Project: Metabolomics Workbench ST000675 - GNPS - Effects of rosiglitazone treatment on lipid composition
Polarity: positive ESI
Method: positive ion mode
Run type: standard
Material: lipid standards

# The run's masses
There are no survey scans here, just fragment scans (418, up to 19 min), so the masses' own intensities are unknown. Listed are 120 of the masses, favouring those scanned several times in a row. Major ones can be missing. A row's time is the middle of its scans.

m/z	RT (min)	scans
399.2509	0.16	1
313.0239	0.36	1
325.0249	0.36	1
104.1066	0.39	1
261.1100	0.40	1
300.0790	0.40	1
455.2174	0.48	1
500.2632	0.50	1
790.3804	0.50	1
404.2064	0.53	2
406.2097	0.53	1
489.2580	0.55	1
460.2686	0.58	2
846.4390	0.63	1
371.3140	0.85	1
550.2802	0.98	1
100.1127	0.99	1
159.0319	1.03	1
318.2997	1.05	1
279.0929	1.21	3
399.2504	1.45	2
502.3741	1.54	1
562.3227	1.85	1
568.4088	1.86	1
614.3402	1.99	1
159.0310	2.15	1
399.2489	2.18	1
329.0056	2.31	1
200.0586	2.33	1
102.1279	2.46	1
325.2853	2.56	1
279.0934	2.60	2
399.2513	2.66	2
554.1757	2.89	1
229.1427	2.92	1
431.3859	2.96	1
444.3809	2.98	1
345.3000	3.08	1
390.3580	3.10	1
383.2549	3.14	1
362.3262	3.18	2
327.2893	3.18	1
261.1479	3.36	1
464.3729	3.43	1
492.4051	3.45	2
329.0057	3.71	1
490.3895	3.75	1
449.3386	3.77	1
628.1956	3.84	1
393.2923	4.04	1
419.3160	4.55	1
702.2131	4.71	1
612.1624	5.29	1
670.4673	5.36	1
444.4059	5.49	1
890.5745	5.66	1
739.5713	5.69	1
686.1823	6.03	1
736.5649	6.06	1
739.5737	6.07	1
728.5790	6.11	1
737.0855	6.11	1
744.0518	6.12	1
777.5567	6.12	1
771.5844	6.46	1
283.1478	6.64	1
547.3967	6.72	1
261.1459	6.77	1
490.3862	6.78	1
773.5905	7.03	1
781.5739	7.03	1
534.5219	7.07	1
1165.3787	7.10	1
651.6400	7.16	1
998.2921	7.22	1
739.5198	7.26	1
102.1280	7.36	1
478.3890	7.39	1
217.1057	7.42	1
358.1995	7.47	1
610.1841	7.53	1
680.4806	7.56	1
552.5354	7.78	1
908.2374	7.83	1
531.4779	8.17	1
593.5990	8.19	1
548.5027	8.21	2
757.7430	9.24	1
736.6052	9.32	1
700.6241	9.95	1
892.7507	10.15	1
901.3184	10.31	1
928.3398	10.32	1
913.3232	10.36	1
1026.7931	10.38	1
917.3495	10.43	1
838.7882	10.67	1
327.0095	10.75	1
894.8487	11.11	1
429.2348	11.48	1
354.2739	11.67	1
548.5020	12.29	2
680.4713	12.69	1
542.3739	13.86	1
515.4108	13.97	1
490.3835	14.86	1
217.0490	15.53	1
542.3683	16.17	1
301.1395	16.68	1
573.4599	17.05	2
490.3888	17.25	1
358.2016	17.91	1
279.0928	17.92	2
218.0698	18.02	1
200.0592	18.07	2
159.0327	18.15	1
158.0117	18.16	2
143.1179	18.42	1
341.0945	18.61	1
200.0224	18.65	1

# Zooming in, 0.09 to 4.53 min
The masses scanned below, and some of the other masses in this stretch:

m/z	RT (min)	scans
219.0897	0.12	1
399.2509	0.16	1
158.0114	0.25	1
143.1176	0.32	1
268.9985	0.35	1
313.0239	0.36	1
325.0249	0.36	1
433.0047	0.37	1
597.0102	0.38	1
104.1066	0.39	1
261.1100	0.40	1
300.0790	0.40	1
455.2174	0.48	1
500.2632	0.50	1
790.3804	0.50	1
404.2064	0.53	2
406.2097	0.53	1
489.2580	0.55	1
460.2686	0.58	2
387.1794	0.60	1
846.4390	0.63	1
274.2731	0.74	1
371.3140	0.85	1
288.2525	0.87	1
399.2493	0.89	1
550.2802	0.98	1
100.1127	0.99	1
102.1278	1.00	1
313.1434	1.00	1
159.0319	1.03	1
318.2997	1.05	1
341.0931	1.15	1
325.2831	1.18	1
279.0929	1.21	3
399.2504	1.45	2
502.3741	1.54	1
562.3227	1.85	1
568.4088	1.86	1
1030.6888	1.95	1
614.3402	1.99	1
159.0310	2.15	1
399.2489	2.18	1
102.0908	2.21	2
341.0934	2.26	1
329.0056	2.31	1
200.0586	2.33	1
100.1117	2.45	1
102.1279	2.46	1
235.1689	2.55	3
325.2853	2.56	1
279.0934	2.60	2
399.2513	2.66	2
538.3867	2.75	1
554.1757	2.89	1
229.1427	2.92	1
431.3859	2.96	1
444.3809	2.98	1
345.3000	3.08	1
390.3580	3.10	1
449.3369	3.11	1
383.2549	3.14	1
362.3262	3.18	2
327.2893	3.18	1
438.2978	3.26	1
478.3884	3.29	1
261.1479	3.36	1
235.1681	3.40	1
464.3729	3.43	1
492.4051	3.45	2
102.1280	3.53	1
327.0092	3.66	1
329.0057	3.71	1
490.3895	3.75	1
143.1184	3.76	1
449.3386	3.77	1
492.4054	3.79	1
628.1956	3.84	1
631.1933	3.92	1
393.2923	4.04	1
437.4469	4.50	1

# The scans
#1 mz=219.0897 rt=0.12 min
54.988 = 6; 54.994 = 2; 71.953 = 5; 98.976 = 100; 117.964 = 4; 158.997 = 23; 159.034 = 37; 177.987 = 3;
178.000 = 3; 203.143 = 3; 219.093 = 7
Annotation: Reads as metal adduct ion. Estimated probability 0.71.

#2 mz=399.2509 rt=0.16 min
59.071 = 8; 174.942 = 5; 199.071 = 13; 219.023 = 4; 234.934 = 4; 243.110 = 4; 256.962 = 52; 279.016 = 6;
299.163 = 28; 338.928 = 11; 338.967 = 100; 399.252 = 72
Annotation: Ion formula probably C18H40O7P+. Some main peaks are unassigned, so the spectrum may be mixed.

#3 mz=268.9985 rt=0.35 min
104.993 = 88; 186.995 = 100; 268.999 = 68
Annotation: Probably not a sample metabolite as such: salt cluster ion, C6H9O6Na4+. Estimated probability 0.97.

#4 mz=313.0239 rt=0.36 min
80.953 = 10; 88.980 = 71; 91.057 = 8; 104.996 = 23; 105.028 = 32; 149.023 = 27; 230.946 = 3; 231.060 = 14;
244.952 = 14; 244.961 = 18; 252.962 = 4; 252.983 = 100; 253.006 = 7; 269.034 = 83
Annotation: Losses from the precursor: CO2 to 269.034, C5H8 to 244.961. No confident formula. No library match.

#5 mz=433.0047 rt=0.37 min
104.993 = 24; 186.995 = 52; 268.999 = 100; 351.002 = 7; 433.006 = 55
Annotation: Probably not a sample metabolite as such: salt cluster ion, C10H15O10Na6+. Estimated probability 0.83.

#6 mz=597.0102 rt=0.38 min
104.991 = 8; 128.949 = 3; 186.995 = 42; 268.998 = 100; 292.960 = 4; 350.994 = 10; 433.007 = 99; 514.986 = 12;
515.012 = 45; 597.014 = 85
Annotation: Probably not a sample metabolite as such: salt cluster ion, C14H21O14Na8+. Estimated probability 0.87.

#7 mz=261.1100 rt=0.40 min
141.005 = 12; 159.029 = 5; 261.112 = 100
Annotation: Ion formula probably C13H18NaO4+. Another ion of the same compound would help confirm this.

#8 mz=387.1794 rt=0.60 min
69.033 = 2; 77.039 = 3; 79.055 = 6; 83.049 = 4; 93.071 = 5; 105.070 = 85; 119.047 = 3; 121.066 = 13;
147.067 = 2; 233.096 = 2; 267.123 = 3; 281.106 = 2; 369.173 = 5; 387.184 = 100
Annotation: Ion C22H27O6+, likely [M+H]+ of C22H26O6; structure open. Estimated probability 0.89.
Possible structures for C22H26O6 [M+H]+ (probability): Cc1ccc(C2OC3COC(c4ccc(C)cc4)OC3C(C(O)CO)O2)cc1: 51%; Cc1ccc(C2OCC(C3OC(c4ccc(C)cc4)OC3C(O)CO)O2)cc1: 5%; Cc1ccc(C2OCC(C(O)C(O)C3COC(c4ccc(C)cc4)O3)O2)cc1: 4%; not listed: 40%
Peaks: 79.055: C6H7+; 83.049: C5H7O+; 93.071: C7H9+; 105.070: C8H9+; 121.066: C8H9O+; 369.173: C22H25O5+ (loss of H2O); 387.184: precursor

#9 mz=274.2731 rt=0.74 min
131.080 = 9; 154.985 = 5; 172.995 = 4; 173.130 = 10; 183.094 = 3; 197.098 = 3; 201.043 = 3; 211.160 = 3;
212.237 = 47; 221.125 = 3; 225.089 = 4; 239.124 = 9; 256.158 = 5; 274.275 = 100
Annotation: Ion formula probably C16H36NO2+. Estimated probability 0.55.
Peaks: 212.237: C14H30N+ (loss of C2H6O2); 274.275: precursor

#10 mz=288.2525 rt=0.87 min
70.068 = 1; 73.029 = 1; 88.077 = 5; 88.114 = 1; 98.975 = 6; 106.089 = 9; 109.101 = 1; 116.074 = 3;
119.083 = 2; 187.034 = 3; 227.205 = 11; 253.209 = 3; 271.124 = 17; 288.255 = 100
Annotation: Ion formula C16H34NO3+; adduct and structure open.

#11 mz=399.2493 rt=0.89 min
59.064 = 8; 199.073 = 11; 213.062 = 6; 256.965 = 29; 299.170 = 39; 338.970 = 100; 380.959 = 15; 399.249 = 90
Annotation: Ion formula probably C18H40O7P+. Some main peaks are unassigned, so the spectrum may be mixed.

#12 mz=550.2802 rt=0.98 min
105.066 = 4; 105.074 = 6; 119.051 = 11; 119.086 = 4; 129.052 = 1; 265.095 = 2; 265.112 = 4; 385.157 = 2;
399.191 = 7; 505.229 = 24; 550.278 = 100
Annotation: Low-mass fragments fit 119.086 C9H11+. Tentative formulas, best first: C27H45NNaO7S+ 0.21. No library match.

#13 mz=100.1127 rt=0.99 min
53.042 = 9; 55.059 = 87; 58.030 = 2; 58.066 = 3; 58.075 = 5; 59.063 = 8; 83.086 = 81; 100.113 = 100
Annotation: Ion formula C6H14N+; adduct and structure open.

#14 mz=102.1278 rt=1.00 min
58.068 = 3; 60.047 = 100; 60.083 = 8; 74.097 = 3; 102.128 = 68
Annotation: Ion formula probably C6H16N+.

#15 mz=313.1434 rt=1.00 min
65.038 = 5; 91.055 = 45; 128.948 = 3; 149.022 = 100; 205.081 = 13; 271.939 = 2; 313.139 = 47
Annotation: [M+H]+ of C19H20O4; probably Benzyl butyl phthalate, CCCCOC(=O)c1ccccc1C(=O)OCc1ccccc1 or a near isomer. Estimated probability 0.81. Class: Benzene and substituted derivatives.
Possible structures for C19H20O4 [M+H]+ (probability): Benzyl butyl phthalate, CCCCOC(=O)c1ccccc1C(=O)OCc1ccccc1: 45%; not listed: 55%
Peaks: 65.038: C5H5+; 91.055: C7H7+; 149.022: C8H5O3+ (loss of C11H16O)

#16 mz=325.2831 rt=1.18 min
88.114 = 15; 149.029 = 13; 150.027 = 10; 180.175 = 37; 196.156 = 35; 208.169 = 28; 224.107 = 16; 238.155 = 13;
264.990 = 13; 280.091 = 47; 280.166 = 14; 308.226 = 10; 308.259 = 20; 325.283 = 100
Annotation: Losses from the precursor: NH3 to 308.259. Low-mass fragments fit 88.114 C5H14N+. No confident formula. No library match.

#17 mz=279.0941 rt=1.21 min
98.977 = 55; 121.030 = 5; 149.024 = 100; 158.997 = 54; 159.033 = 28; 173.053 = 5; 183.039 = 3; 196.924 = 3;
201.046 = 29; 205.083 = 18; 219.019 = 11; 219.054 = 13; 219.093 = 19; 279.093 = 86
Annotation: Ion formula C18H16OP+; adduct and structure open. Some main peaks are unassigned, so the spectrum may be mixed.

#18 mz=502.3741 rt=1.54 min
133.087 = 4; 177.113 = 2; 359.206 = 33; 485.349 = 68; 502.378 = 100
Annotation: Ion C27H52NO7+, likely [M+NH4]+ of C27H48O7; structure open. This scan alone may not settle the call. Estimated probability 0.87.
Possible structures for C27H48O7 [M+NH4]+ (probability): CCCCCCCCCc1ccc(OCCOCCOCCOCCOCCOCCO)cc1: 8%; CCCCCCC(C)(C)c1ccc(OCCOCCOCCOCCOCCOCCO)cc1: 7%; not listed: 85%
Peaks: 359.206: C18H31O7+ (loss of C9H21N); 485.349: C27H49O7+ (loss of NH3); 502.378: precursor

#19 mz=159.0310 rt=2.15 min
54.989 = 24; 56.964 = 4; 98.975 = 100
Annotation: Reads as inorganic or metal-containing ion. Estimated probability 0.80.

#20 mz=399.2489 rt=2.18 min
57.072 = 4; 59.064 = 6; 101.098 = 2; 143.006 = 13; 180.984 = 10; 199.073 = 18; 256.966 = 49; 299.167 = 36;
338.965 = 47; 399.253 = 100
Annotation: Ion formula probably C18H40O7P+. Some main peaks are unassigned, so the spectrum may be mixed.

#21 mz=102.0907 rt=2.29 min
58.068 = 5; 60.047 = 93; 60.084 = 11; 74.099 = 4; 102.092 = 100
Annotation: Ion formula probably C5H12NO+.

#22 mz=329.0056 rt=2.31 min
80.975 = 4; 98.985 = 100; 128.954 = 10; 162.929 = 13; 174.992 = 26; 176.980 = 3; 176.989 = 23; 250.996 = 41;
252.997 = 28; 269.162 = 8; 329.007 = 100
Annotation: No confident formula. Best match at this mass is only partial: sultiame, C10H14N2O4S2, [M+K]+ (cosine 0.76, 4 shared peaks).

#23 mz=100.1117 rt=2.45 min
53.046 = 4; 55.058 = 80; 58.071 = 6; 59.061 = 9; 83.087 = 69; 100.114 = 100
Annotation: Ion formula C6H14N+; adduct and structure open.

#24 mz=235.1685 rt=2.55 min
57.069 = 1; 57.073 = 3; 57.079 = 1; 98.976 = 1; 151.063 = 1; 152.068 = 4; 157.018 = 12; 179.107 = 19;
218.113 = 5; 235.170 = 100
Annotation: Ion formula C15H23O2+; adduct and structure open. This scan alone may not settle the call.

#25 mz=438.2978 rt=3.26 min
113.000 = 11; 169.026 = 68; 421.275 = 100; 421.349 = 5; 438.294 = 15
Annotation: Losses from the precursor: NH3 to 421.275. Tentative formulas, best first: C21H45NO6P+ 0.60; C26H41NNaO3+ 0.14. If C21H45NO6P+: assigned ions: 421.275 C21H42O6P+, 169.026 C4H10O5P+, 113.000 CH6O4P+. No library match.

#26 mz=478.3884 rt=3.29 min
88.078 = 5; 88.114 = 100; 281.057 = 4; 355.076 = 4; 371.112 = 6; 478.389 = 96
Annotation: Ion formula C29H52NO4+; adduct and structure open. This scan alone may not settle the call.

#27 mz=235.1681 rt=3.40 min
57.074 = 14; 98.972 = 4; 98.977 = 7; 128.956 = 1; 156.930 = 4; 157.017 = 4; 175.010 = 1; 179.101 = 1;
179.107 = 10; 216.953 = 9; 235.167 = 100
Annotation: Ion formula C15H23O2+; adduct and structure open. This scan alone may not settle the call.

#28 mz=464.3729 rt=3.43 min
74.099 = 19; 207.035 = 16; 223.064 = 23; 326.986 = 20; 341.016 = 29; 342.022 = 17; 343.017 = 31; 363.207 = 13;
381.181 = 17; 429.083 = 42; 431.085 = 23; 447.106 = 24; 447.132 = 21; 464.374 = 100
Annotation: Reads as siloxane background ion. This scan alone may not settle the call. Estimated probability 0.93.

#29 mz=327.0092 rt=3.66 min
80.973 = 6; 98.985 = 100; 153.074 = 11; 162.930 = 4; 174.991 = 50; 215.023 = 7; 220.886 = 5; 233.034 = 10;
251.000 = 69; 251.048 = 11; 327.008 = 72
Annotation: Ion C9H19Cl3O4P+, likely [M+H]+ of C9H18Cl3O4P; structure open.

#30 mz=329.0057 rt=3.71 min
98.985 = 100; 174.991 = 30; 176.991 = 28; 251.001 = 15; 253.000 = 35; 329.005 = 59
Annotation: Ion formula probably C9H19Cl3O4P+. The selected precursor is its M+2 isotope peak.

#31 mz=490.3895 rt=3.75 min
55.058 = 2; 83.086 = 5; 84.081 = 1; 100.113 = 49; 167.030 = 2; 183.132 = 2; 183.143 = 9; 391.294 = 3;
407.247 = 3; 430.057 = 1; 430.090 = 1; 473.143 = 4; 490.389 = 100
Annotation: Ion formula probably C30H52NO4+. This scan alone may not settle the call. Estimated probability 0.77.
Peaks: 83.086: C6H11+; 100.113: C6H14N+; 490.389: precursor

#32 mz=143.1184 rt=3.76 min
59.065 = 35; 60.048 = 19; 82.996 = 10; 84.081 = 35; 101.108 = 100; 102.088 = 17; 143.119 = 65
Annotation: Ion C7H15N2O+, likely [M+H]+ of C7H14N2O; structure open. Estimated probability 0.83.
Peaks: 84.081: C5H10N+ (loss of C2H5NO); 101.108: C5H13N2+ (loss of C2H2O); 143.119: precursor

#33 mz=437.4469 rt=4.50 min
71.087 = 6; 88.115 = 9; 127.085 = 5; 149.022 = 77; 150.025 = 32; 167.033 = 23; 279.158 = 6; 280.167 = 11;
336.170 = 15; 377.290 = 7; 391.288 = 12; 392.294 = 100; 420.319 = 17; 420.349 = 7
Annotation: Ion formula C28H57N2O+; adduct and structure open. This scan alone may not settle the call. Some main peaks are unassigned, so the spectrum may be mixed.

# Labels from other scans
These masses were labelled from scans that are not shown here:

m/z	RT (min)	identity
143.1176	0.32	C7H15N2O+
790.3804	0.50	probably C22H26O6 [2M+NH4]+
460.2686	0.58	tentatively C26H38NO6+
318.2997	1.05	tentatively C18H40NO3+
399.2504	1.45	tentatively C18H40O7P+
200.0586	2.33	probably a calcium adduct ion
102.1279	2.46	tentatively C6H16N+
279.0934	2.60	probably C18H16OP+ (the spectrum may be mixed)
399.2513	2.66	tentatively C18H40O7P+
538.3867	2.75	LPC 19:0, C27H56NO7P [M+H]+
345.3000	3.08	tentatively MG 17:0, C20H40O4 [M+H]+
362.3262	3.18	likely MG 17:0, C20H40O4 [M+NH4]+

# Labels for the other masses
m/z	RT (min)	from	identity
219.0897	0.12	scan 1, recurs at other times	probably a metal adduct ion (perhaps background, or a peak's tail)
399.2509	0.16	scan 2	tentatively C18H40O7P+ (the spectrum may be mixed)
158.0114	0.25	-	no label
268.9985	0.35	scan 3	probably a salt cluster ion
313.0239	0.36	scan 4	no label
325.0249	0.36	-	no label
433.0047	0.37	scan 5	probably a salt cluster ion
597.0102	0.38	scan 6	probably a salt cluster ion
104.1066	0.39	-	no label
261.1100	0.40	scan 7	tentatively C13H18NaO4+
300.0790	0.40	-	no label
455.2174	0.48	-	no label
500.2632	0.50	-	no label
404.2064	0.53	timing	probably [M+NH4]+ of the molecule that gives 387.1794 (C22H26O6)
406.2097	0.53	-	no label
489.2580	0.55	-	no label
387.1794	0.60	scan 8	probably C22H26O6 [M+H]+
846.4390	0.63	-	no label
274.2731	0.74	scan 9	tentatively C16H36NO2+
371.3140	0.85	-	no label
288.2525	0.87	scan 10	probably C16H34NO3+
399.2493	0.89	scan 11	tentatively C18H40O7P+ (the spectrum may be mixed)
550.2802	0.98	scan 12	no label
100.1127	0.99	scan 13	probably C6H14N+
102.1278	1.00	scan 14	tentatively C6H16N+
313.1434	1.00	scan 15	likely Benzyl butyl phthalate or an isomer, C19H20O4 [M+H]+, usually a lab contaminant
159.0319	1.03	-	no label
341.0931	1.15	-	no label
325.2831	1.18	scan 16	no label
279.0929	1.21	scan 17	probably C18H16OP+ (the spectrum may be mixed)
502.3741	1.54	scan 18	probably C27H48O7 [M+NH4]+
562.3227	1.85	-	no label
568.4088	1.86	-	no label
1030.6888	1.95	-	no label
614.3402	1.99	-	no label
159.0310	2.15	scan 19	probably an inorganic or metal-containing ion
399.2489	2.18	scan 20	tentatively C18H40O7P+ (the spectrum may be mixed)
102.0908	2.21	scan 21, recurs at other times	tentatively C5H12NO+ (perhaps background, or a peak's tail)
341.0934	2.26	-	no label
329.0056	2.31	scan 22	no label
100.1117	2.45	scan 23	probably C6H14N+
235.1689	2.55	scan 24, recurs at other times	probably C15H23O2+ (perhaps background, or a peak's tail)
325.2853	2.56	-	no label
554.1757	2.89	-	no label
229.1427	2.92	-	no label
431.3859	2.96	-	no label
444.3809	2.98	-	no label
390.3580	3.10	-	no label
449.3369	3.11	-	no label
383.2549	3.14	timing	probably [M+K]+ of the molecule that gives 362.3262 (likely MG 17:0)
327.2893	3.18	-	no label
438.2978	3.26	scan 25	no label
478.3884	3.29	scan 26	probably C29H52NO4+
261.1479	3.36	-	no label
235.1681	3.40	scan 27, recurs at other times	probably C15H23O2+ (perhaps background, or a peak's tail)
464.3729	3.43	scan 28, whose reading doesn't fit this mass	no label
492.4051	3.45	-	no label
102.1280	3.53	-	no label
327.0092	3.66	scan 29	probably C9H18Cl3O4P [M+H]+
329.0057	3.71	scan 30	perhaps an isotope peak of C9H19Cl3O4P+
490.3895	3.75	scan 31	tentatively C30H52NO4+
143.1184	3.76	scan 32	probably C7H14N2O [M+H]+
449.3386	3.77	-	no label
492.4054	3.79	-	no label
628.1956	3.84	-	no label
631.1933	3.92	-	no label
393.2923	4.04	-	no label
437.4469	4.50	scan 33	probably C28H57N2O+ (the spectrum may be mixed)

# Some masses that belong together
- At 0.60 min, 2 masses probably come from one molecule, C22H26O6: 387.1794 [M+H]+ and 404.2064 [M+NH4]+.
- At 3.18 min, 2 masses probably come from one molecule, likely MG 17:0 (C20H40O4): 362.3262 [M+NH4]+ and 383.2549 [M+K]+.